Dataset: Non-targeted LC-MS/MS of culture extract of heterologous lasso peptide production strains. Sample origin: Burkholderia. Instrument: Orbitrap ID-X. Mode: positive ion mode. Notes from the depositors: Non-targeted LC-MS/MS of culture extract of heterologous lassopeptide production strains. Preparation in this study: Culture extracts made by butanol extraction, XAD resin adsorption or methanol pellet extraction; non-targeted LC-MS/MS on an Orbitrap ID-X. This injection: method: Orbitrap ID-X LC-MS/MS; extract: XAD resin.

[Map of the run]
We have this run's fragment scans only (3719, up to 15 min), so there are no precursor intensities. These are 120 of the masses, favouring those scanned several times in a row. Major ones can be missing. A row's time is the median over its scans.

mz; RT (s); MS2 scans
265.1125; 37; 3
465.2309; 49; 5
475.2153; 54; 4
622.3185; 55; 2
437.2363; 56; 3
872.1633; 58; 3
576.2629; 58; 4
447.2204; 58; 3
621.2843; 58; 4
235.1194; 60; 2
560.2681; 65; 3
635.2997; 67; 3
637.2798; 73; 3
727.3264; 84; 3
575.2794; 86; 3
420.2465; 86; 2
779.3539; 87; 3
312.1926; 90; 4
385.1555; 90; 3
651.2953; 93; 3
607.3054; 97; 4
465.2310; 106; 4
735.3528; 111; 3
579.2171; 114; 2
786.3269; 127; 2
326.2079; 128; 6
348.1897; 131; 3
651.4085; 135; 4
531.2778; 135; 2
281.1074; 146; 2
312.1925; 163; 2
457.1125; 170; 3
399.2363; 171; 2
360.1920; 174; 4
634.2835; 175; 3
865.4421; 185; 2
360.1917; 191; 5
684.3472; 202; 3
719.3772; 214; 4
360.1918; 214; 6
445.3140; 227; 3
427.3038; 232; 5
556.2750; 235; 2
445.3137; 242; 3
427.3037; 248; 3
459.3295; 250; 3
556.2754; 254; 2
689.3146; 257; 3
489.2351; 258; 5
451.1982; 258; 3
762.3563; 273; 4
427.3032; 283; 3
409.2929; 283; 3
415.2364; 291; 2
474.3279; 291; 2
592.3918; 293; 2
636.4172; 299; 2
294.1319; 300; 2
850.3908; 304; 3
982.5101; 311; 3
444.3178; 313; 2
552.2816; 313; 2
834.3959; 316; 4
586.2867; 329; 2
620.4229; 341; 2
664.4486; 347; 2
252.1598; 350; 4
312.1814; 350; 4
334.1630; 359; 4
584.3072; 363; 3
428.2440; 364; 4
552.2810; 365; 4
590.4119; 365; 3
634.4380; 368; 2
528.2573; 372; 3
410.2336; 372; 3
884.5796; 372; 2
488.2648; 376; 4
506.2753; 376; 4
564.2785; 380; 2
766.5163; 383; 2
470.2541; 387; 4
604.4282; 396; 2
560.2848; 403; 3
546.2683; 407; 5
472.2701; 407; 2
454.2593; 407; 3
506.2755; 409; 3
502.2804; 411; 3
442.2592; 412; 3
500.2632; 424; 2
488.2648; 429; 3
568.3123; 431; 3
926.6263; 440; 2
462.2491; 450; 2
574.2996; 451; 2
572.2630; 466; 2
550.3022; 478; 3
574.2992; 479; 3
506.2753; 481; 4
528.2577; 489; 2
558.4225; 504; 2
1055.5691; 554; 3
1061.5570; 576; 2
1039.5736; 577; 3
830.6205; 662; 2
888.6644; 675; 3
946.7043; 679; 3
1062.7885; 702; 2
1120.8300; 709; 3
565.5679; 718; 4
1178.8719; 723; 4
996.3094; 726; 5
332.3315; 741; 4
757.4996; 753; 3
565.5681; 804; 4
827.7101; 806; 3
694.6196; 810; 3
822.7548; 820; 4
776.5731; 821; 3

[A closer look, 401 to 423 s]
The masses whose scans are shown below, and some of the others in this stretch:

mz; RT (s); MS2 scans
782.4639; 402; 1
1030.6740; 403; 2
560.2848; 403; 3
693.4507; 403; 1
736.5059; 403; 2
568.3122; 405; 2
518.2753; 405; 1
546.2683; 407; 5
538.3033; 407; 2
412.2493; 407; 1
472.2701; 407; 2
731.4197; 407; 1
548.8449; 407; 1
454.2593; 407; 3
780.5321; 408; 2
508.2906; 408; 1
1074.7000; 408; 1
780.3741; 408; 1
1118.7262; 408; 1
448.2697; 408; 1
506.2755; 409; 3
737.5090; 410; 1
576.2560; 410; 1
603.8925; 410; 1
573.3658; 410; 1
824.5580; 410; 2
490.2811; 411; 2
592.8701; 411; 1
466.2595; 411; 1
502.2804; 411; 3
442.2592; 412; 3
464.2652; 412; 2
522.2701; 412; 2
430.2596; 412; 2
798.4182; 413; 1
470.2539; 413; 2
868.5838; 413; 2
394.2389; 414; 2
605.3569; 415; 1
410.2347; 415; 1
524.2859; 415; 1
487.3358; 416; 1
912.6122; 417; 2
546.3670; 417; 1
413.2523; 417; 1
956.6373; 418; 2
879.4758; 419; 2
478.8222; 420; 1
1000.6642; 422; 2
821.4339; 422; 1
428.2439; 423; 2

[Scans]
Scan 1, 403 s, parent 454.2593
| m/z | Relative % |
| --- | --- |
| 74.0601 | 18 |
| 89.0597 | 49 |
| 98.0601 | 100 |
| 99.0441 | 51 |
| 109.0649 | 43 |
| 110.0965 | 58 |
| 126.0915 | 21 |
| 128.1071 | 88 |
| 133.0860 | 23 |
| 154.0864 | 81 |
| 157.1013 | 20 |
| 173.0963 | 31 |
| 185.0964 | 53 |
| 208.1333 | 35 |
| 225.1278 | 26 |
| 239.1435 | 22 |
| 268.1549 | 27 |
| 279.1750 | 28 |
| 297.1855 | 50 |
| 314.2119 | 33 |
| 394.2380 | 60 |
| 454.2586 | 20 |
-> Ion formula C27H36NO5+; adduct and structure open. (p = 0.99).
Annotated peaks: 454.2586 precursor; 394.2380 C25H32NO3+ (loss of C2H4O2); 314.2119 C20H28NO2+; 297.1855 C20H25O2+; 279.1750 C20H23O+; 268.1549 C14H22NO4+; 239.1435 C17H19O+; 225.1278 C16H17O+; 208.1333 C12H18NO2+; 185.0964 C13H13O+; 173.0963 C12H13O+; 157.1013 C12H13+; 154.0864 C8H12NO2+; 128.1071 C7H14NO+; 126.0915 C7H12NO+; 110.0965 C7H12N+; 109.0649 C7H9O+; 99.0441 C5H7O2+; 98.0601 C5H8NO+; 74.0601 C3H8NO+

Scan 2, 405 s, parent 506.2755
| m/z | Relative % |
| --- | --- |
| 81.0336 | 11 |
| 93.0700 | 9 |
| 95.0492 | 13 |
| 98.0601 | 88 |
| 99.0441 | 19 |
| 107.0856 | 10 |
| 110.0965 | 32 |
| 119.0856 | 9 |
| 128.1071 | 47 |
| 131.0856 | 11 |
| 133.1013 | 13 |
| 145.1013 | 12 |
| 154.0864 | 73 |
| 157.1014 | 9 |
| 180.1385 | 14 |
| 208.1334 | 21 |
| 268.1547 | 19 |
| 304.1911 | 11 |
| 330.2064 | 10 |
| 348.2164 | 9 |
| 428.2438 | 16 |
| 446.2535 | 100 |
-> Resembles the [M+H-2H2O]+ spectrum of a known compound (CC(=O)OC(C)C=CC(=O)NC1CC(C)C(CC=C(C)C=CC2OC(C)(O)CC3(CO3)C2O)OC1C, m/z 472.2694); the precursor differs by +H2O2. That gives C27H40NO8+. Treat the relationship as a lead only.
Annotated peaks: 446.2535 C25H36NO6+ (loss of C2H4O2); 428.2438 C25H34NO5+ (loss of C2H6O3); 348.2164 C20H30NO4+; 268.1547 C14H22NO4+; 208.1334 C12H18NO2+; 180.1385 C11H18NO+; 157.1014 C12H13+; 154.0864 C8H12NO2+; 145.1013 C11H13+; 131.0856 C10H11+; 128.1071 C7H14NO+; 119.0856 C9H11+; 110.0965 C7H12N+; 99.0441 C5H7O2+; 98.0601 C5H8NO+; 95.0492 C6H7O+; 93.0700 C7H9+; 81.0336 C5H5O+

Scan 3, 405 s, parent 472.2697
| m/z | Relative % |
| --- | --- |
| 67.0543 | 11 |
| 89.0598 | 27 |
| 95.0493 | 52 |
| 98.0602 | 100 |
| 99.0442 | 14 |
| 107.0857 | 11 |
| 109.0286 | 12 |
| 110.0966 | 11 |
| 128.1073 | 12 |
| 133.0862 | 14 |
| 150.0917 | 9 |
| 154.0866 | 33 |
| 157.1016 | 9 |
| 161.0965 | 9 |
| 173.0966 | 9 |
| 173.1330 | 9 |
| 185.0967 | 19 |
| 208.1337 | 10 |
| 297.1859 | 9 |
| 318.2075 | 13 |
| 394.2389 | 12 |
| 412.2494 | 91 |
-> Ion formula C27H38NO6+; adduct and structure open. (p = 1.00).
Annotated peaks: 412.2494 C25H34NO4+ (loss of C2H4O2); 394.2389 C25H32NO3+ (loss of C2H6O3); 318.2075 C19H28NO3+; 297.1859 C20H25O2+; 208.1337 C12H18NO2+; 185.0967 C13H13O+; 173.1330 C13H17+; 173.0966 C12H13O+; 161.0965 C11H13O+; 157.1016 C12H13+; 154.0866 C8H12NO2+; 150.0917 C9H12NO+; 128.1073 C7H14NO+; 110.0966 C7H12N+; 109.0286 C6H5O2+; 107.0857 C8H11+; 99.0442 C5H7O2+; 98.0602 C5H8NO+; 95.0493 C6H7O+; 67.0543 C5H7+
Ranked candidates: 9% CC(=O)OC(C)C=CC(=O)NC1CC(C)C(CC=C(C)C=CC2OC(C)(O)CC3(CO3)C2O)OC1C as [M+H-2H2O]+; 8% C=C1CC2(CO2)C(O)C(C=CC(C)=CCC2OC(C)C(NC(=O)C=CC(C)OC(C)=O)CC2C)O1 as [M+H-H2O]+; 83% other

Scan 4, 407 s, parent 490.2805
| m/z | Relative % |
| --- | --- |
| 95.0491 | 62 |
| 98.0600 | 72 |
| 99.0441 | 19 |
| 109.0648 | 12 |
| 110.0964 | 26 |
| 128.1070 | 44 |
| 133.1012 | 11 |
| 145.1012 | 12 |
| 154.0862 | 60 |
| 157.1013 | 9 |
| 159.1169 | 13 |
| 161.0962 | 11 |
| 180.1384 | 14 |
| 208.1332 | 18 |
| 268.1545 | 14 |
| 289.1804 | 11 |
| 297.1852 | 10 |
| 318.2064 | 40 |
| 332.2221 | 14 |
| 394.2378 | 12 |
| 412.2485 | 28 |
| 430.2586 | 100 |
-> Ion formula C27H40NO7+; adduct and structure open. (p = 1.00).
Annotated peaks: 430.2586 C25H36NO5+ (loss of C2H4O2); 412.2485 C25H34NO4+ (loss of C2H6O3); 394.2378 C25H32NO3+; 332.2221 C20H30NO3+; 318.2064 C19H28NO3+; 297.1852 C20H25O2+; 289.1804 C18H25O3+; 268.1545 C14H22NO4+; 208.1332 C12H18NO2+; 180.1384 C11H18NO+; 161.0962 C11H13O+; 159.1169 C12H15+; 157.1013 C12H13+; 154.0862 C8H12NO2+; 145.1012 C11H13+; 128.1070 C7H14NO+; 110.0964 C7H12N+; 109.0648 C7H9O+; 99.0441 C5H7O2+; 98.0600 C5H8NO+; 95.0491 C6H7O+

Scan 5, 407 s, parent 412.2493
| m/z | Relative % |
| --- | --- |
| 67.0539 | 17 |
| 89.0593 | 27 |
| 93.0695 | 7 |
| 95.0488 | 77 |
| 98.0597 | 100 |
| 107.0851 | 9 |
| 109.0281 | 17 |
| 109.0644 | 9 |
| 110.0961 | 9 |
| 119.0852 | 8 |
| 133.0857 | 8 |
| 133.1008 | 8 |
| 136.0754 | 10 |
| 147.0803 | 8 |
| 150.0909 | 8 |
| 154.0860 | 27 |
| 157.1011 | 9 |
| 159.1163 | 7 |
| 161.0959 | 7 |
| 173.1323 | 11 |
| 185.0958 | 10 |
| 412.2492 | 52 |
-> Ion formula C25H34NO4+; adduct and structure open. Possibly formed in the source. (p = 0.98).
Annotated peaks: 412.2492 precursor; 185.0958 C13H13O+; 173.1323 C13H17+; 161.0959 C11H13O+; 159.1163 C12H15+; 157.1011 C12H13+; 154.0860 C8H12NO2+; 150.0909 C9H12NO+; 147.0803 C10H11O+; 136.0754 C8H10NO+; 119.0852 C9H11+; 110.0961 C7H12N+; 109.0644 C7H9O+; 109.0281 C6H5O2+; 107.0851 C8H11+; 98.0597 C5H8NO+; 95.0488 C6H7O+; 93.0695 C7H9+; 67.0539 C5H7+

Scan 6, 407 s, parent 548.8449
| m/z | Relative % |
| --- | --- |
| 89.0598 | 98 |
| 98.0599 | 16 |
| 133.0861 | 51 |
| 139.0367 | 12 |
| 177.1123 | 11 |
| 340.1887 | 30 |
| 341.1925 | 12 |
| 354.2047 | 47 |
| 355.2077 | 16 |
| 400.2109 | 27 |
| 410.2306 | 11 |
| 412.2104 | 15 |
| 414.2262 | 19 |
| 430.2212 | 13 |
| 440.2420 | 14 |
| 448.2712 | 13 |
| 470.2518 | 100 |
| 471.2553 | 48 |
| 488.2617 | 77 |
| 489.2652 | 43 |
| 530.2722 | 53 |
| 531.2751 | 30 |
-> Fragments with one fitting formula: 98.0599 C5H8NO+, 89.0598 C4H9O2+.

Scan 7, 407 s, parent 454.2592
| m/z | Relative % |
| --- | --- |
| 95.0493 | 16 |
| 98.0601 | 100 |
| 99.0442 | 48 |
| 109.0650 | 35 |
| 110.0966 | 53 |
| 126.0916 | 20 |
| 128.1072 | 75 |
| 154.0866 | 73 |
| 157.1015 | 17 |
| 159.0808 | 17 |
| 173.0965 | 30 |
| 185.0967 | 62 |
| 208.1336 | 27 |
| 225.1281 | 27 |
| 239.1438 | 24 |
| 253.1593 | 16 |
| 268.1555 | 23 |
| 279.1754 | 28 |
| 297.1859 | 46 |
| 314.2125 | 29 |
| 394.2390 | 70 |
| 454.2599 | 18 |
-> Ion formula C27H36NO5+; adduct and structure open. (p = 0.99).
Annotated peaks: 454.2599 precursor; 394.2390 C25H32NO3+ (loss of C2H4O2); 314.2125 C20H28NO2+; 297.1859 C20H25O2+; 279.1754 C20H23O+; 268.1555 C14H22NO4+; 253.1593 C18H21O+; 239.1438 C17H19O+; 225.1281 C16H17O+; 208.1336 C12H18NO2+; 185.0967 C13H13O+; 173.0965 C12H13O+; 159.0808 C11H11O+; 157.1015 C12H13+; 154.0866 C8H12NO2+; 128.1072 C7H14NO+; 126.0916 C7H12NO+; 110.0966 C7H12N+; 109.0650 C7H9O+; 99.0442 C5H7O2+; 98.0601 C5H8NO+; 95.0493 C6H7O+

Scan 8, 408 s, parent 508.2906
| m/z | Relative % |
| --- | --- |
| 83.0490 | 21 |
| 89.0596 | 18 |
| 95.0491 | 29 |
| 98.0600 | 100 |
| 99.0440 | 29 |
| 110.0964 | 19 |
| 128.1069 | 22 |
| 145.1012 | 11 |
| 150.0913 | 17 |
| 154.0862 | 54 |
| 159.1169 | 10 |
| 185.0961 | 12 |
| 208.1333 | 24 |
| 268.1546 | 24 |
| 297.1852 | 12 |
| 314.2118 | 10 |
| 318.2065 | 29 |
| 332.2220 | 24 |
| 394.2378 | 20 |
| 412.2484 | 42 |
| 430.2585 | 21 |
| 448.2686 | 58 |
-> C27H41NO8, [M+H]+: CC1OC(CC=C(C)C=CC2OC(C)(O)CC3(CO3)C2O)C(C)CC1NC(=O)C=CC(C)OC(C)=O or an isomer (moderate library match). Class: Lipids and lipid-like molecules > Fatty Acyls.
Annotated peaks: 448.2686 C25H38NO6+ (loss of C2H4O2); 430.2585 C25H36NO5+ (loss of C2H6O3); 412.2484 C25H34NO4+; 394.2378 C25H32NO3+; 318.2065 C19H28NO3+; 297.1852 C20H25O2+; 268.1546 C14H22NO4+; 208.1333 C12H18NO2+; 154.0862 C8H12NO2+; 145.1012 C11H13+; 128.1069 C7H14NO+; 110.0964 C7H12N+; 99.0440 C5H7O2+; 98.0600 C5H8NO+; 95.0491 C6H7O+; 83.0490 C5H7O+

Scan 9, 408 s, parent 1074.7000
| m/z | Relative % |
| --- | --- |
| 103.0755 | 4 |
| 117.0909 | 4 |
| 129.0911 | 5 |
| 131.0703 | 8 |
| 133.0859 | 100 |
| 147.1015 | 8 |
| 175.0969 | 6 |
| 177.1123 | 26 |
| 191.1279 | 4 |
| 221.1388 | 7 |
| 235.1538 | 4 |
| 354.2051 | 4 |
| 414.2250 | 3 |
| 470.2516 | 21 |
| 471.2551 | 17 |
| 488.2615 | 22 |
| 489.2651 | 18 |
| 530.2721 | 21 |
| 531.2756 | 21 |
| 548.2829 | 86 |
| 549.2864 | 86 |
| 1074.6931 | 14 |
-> Fragments with one fitting formula: 147.1015 C7H15O3+, 131.0703 C6H11O3+.

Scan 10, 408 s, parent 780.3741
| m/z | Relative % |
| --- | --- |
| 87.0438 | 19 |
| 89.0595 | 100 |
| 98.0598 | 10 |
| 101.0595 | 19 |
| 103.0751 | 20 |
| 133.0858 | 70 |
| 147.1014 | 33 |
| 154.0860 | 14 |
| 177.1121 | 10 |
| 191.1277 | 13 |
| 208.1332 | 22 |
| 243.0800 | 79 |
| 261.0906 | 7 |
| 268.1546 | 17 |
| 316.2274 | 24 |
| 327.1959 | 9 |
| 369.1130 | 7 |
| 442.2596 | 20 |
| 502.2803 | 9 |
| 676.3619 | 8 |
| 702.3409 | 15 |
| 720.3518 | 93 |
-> Mass differences fit C2H4O2 to 720.3518. Fragments with one fitting formula: 98.0598 C5H8NO+, 89.0595 C4H9O2+, 87.0438 C4H7O2+.

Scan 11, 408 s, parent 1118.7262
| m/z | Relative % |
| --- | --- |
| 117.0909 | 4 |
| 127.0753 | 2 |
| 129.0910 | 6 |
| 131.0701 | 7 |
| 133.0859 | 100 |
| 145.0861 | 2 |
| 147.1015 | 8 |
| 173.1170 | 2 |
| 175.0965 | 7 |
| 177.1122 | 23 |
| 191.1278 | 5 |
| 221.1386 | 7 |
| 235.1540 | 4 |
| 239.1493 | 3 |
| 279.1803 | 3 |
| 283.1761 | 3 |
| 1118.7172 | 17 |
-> Fragments with one fitting formula: 147.1015 C7H15O3+, 131.0701 C6H11O3+, 129.0910 C7H13O2+.

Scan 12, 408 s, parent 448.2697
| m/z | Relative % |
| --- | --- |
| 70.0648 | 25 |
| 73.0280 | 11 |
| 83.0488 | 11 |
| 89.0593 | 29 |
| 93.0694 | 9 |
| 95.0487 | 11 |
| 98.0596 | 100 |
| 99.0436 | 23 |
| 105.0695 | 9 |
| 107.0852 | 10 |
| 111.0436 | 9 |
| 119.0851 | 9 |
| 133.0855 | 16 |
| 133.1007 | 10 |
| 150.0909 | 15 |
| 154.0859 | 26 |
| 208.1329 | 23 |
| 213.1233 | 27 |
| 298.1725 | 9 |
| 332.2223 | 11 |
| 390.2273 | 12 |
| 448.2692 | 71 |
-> Tentative composition C25H38NO6+. Possibly formed in the source. (p = 0.79).
Annotated peaks: 448.2692 precursor; 390.2273 C22H32NO5+ (loss of C3H6O); 332.2223 C20H30NO3+; 208.1329 C12H18NO2+; 154.0859 C8H12NO2+; 150.0909 C9H12NO+; 119.0851 C9H11+; 111.0436 C6H7O2+; 107.0852 C8H11+; 105.0695 C8H9+; 99.0436 C5H7O2+; 98.0596 C5H8NO+; 95.0487 C6H7O+; 93.0694 C7H9+; 83.0488 C5H7O+; 73.0280 C3H5O2+; 70.0648 C4H8N+

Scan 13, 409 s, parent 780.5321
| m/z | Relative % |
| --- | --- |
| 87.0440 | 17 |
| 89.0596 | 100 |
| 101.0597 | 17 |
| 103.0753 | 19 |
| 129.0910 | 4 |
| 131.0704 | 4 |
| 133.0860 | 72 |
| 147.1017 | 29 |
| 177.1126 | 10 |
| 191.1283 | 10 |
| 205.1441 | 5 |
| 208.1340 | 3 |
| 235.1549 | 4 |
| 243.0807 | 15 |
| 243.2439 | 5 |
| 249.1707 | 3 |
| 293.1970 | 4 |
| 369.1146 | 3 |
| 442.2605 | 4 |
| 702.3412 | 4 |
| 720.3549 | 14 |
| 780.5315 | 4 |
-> Tentative composition C36H78NO16+. (p = 0.65).
Annotated peaks: 780.5315 precursor; 243.0807 C18H11O+; 205.1441 C10H21O4+; 191.1283 C9H19O4+; 177.1126 C8H17O4+; 147.1017 C7H15O3+; 131.0704 C6H11O3+; 129.0910 C7H13O2+; 103.0753 C5H11O2+; 101.0597 C5H9O2+; 89.0596 C4H9O2+; 87.0440 C4H7O2+

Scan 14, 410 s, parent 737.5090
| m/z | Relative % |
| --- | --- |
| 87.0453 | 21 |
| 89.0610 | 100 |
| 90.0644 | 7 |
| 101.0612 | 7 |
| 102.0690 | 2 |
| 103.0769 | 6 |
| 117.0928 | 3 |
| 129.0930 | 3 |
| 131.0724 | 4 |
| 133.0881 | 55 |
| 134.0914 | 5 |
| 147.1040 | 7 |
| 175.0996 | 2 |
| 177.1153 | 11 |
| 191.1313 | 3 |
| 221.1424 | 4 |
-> Tentative composition C40H75NaO8P+. Another ion of the same compound would help confirm this.

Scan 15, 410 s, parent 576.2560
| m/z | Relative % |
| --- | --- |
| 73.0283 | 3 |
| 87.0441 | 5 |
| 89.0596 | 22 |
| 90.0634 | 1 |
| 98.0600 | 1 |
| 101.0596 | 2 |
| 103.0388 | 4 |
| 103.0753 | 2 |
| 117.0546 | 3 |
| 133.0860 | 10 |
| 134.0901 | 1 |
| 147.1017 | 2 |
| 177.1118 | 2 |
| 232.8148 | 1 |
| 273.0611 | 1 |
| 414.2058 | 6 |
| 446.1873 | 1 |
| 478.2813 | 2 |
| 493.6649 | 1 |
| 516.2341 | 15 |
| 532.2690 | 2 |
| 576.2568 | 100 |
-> Tentative formulas, best first: C26H43NO11P+ 0.13. Mass differences fit C2H4O2 to 516.2341. Fragments with one fitting formula: 147.1017 C7H15O3+, 117.0546 C5H9O3+, 103.0753 C5H11O2+, 103.0388 C4H7O3+, 101.0596 C5H9O2+, 98.0600 C5H8NO+, 89.0596 C4H9O2+, 87.0441 C4H7O2+, 73.0283 C3H5O2+.

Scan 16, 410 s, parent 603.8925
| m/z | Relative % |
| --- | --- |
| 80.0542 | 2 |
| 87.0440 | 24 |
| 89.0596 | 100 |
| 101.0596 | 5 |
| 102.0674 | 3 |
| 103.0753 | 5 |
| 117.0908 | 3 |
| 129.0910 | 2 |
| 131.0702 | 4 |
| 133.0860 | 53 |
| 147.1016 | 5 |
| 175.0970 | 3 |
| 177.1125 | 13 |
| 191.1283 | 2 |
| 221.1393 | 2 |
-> Fragments with one fitting formula: 147.1016 C7H15O3+, 101.0596 C5H9O2+, 89.0596 C4H9O2+, 87.0440 C4H7O2+.

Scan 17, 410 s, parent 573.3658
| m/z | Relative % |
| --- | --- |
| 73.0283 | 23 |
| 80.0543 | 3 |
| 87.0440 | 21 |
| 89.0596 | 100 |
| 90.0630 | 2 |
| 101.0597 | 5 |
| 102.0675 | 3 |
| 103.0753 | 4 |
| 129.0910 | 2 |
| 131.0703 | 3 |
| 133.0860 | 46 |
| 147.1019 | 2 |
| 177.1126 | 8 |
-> Tentative formulas, best first: C30H53O10+ 0.52. If C30H53O10+: fragments: 177.1126 C8H17O4+, 101.0597 C5H9O2+, 89.0596 C4H9O2+, 87.0440 C4H7O2+, 73.0283 C3H5O2+.

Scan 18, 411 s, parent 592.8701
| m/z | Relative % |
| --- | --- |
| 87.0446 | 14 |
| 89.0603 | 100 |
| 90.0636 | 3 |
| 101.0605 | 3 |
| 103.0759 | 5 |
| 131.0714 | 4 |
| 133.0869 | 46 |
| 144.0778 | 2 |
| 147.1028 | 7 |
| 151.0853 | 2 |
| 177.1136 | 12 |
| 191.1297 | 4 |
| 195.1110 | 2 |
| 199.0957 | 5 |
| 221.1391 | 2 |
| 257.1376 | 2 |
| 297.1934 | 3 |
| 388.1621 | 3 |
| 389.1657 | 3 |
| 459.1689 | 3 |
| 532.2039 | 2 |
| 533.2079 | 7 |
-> Fragments with one fitting formula: 103.0759 C5H11O2+, 89.0603 C4H9O2+, 87.0446 C4H7O2+.

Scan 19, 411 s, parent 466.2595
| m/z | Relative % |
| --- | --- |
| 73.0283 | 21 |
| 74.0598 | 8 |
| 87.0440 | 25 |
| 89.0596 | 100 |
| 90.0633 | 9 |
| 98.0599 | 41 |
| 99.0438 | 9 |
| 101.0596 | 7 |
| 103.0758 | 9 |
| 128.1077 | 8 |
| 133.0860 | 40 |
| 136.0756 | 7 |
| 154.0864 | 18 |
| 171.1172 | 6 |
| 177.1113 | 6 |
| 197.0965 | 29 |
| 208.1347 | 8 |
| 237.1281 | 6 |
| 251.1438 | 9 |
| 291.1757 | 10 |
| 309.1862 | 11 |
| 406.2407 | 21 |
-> Ion formula C28H36NO5+; adduct and structure open. Another ion of the same compound would help confirm this. (p = 0.93).
Annotated peaks: 309.1862 C21H25O2+; 291.1757 C21H23O+; 251.1438 C18H19O+; 237.1281 C17H17O+; 197.0965 C14H13O+; 171.1172 C13H15+; 154.0864 C8H12NO2+; 136.0756 C8H10NO+; 128.1077 C7H14NO+; 103.0758 C5H11O2+; 101.0596 C5H9O2+; 99.0438 C5H7O2+; 98.0599 C5H8NO+; 87.0440 C4H7O2+; 74.0598 C3H8NO+; 73.0283 C3H5O2+

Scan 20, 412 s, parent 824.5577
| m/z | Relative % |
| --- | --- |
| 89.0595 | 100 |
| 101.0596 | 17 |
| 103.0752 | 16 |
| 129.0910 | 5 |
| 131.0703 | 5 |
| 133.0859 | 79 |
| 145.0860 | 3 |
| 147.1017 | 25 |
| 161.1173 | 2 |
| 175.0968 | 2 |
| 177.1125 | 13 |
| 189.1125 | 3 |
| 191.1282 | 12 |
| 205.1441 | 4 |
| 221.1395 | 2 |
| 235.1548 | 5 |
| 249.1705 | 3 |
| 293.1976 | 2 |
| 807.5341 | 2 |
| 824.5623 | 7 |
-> Fragments with one fitting formula: 147.1017 C7H15O3+, 131.0703 C6H11O3+, 103.0752 C5H11O2+, 101.0596 C5H9O2+, 89.0595 C4H9O2+.

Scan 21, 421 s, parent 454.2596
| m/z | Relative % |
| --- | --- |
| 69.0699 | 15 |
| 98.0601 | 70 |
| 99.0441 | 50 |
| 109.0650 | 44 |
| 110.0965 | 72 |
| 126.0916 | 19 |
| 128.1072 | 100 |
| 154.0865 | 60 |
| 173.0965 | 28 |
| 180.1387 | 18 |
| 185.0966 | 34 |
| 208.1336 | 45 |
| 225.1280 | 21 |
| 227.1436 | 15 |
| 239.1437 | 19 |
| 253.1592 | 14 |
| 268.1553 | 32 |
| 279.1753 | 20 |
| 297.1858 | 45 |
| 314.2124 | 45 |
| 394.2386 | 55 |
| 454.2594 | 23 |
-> [M+H-2H2O]+ of C27H39NO7; a weak lead is C=C1CC2(CO2)C(O)C(C=CC(C)=CCC2OC(C)C(NC(=O)C=CC(C)OC(C)=O)CC2C)O1 or something close to it. (p = 0.51).
Annotated peaks: 454.2594 precursor; 394.2386 C25H32NO3+ (loss of C2H4O2); 314.2124 C20H28NO2+; 297.1858 C20H25O2+; 279.1753 C20H23O+; 268.1553 C14H22NO4+; 253.1592 C18H21O+; 239.1437 C17H19O+; 227.1436 C16H19O+; 225.1280 C16H17O+; 208.1336 C12H18NO2+; 185.0966 C13H13O+; 180.1387 C11H18NO+; 173.0965 C12H13O+; 154.0865 C8H12NO2+; 128.1072 C7H14NO+; 126.0916 C7H12NO+; 110.0965 C7H12N+; 109.0650 C7H9O+; 99.0441 C5H7O2+; 98.0601 C5H8NO+; 69.0699 C5H9+
Ranked candidates for C27H39NO7 [M+H-2H2O]+: 32% C=C1CC2(CO2)C(O)C(C=CC(C)=CCC2OC(C)C(NC(=O)C=CC(C)OC(C)=O)CC2C)O1; 68% other

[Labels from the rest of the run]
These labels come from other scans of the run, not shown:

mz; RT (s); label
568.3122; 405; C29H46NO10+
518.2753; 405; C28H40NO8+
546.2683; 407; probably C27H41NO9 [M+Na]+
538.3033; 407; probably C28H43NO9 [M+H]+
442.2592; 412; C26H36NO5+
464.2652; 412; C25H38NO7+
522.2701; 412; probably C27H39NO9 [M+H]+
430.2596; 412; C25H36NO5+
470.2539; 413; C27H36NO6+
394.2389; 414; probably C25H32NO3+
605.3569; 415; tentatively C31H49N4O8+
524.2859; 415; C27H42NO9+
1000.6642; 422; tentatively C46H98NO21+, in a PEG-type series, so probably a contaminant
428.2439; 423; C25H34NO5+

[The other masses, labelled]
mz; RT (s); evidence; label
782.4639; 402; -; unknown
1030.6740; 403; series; probably an ethoxylated polymer, in a series 44.026 Da apart in neutral mass
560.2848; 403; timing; probably [M+Na]+ of the molecule that gives 538.3033 (C28H43NO9)
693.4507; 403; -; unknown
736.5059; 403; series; probably an ethoxylated polymer, in a series 44.026 Da apart in neutral mass
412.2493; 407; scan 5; C25H34NO4+
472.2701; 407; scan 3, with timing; probably [M+H-2H2O]+ of the molecule that gives 508.2906 (C27H41NO8)
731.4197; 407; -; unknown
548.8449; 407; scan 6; unknown
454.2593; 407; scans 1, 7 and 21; tentatively C=C1CC2(CO2)C(O)C(C=CC(C)=CCC2OC(C)C(NC(=O)C=CC(C)OC(C)=O)CC2C)O1 or an isomer, C27H39NO7 [M+H-2H2O]+
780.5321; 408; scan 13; tentatively C36H78NO16+, in a PEG-type series, so probably a contaminant
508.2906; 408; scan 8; tentatively CC(=O)OC(C)C=CC(=O)NC1CC(C)C(CC=C(C)C=CC2OC(C)(O)CC3(CO3)C2O)OC1C or an isomer, C27H41NO8 [M+H]+
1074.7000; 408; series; probably an ethoxylated polymer, in a series 44.026 Da apart in neutral mass
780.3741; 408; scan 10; unknown
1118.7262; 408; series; probably an ethoxylated polymer, in a series 44.026 Da apart in neutral mass
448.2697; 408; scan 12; tentatively C25H38NO6+
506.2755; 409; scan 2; C27H40NO8+
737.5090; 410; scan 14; tentatively C40H75NaO8P+
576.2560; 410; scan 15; unknown
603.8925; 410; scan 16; unknown
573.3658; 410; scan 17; unknown
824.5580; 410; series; probably an ethoxylated polymer, in a series 44.026 Da apart in neutral mass
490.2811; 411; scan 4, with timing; probably [M+H-H2O]+ of the molecule that gives 508.2906 (C27H41NO8)
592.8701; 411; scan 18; unknown
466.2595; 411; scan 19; probably C28H36NO5+
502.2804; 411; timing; probably [M+H-2H2O]+ of the molecule that gives 538.3033 (C28H43NO9)
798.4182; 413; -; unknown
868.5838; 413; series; probably an ethoxylated polymer, in a series 44.026 Da apart in neutral mass
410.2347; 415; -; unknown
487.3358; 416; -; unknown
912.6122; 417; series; probably an ethoxylated polymer, in a series 44.026 Da apart in neutral mass
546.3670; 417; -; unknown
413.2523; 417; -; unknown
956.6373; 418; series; probably an ethoxylated polymer, in a series 44.026 Da apart in neutral mass
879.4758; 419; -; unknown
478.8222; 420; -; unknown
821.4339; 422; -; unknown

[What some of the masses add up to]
- At 407 s, 3 masses probably come from one molecule, C28H43NO9: 538.3033 [M+H]+, 560.2848 [M+Na]+ and 502.2804 [M+H-2H2O]+.
- At 408 s, 3 masses probably come from one molecule, tentatively CC(=O)OC(C)C=CC(=O)NC1CC(C)C(CC=C(C)C=CC2OC(C)(O)CC3(CO3)C2O)OC1C or an isomer (C27H41NO8): 508.2906 [M+H]+, 490.2811 [M+H-H2O]+ and 472.2701 [M+H-2H2O]+.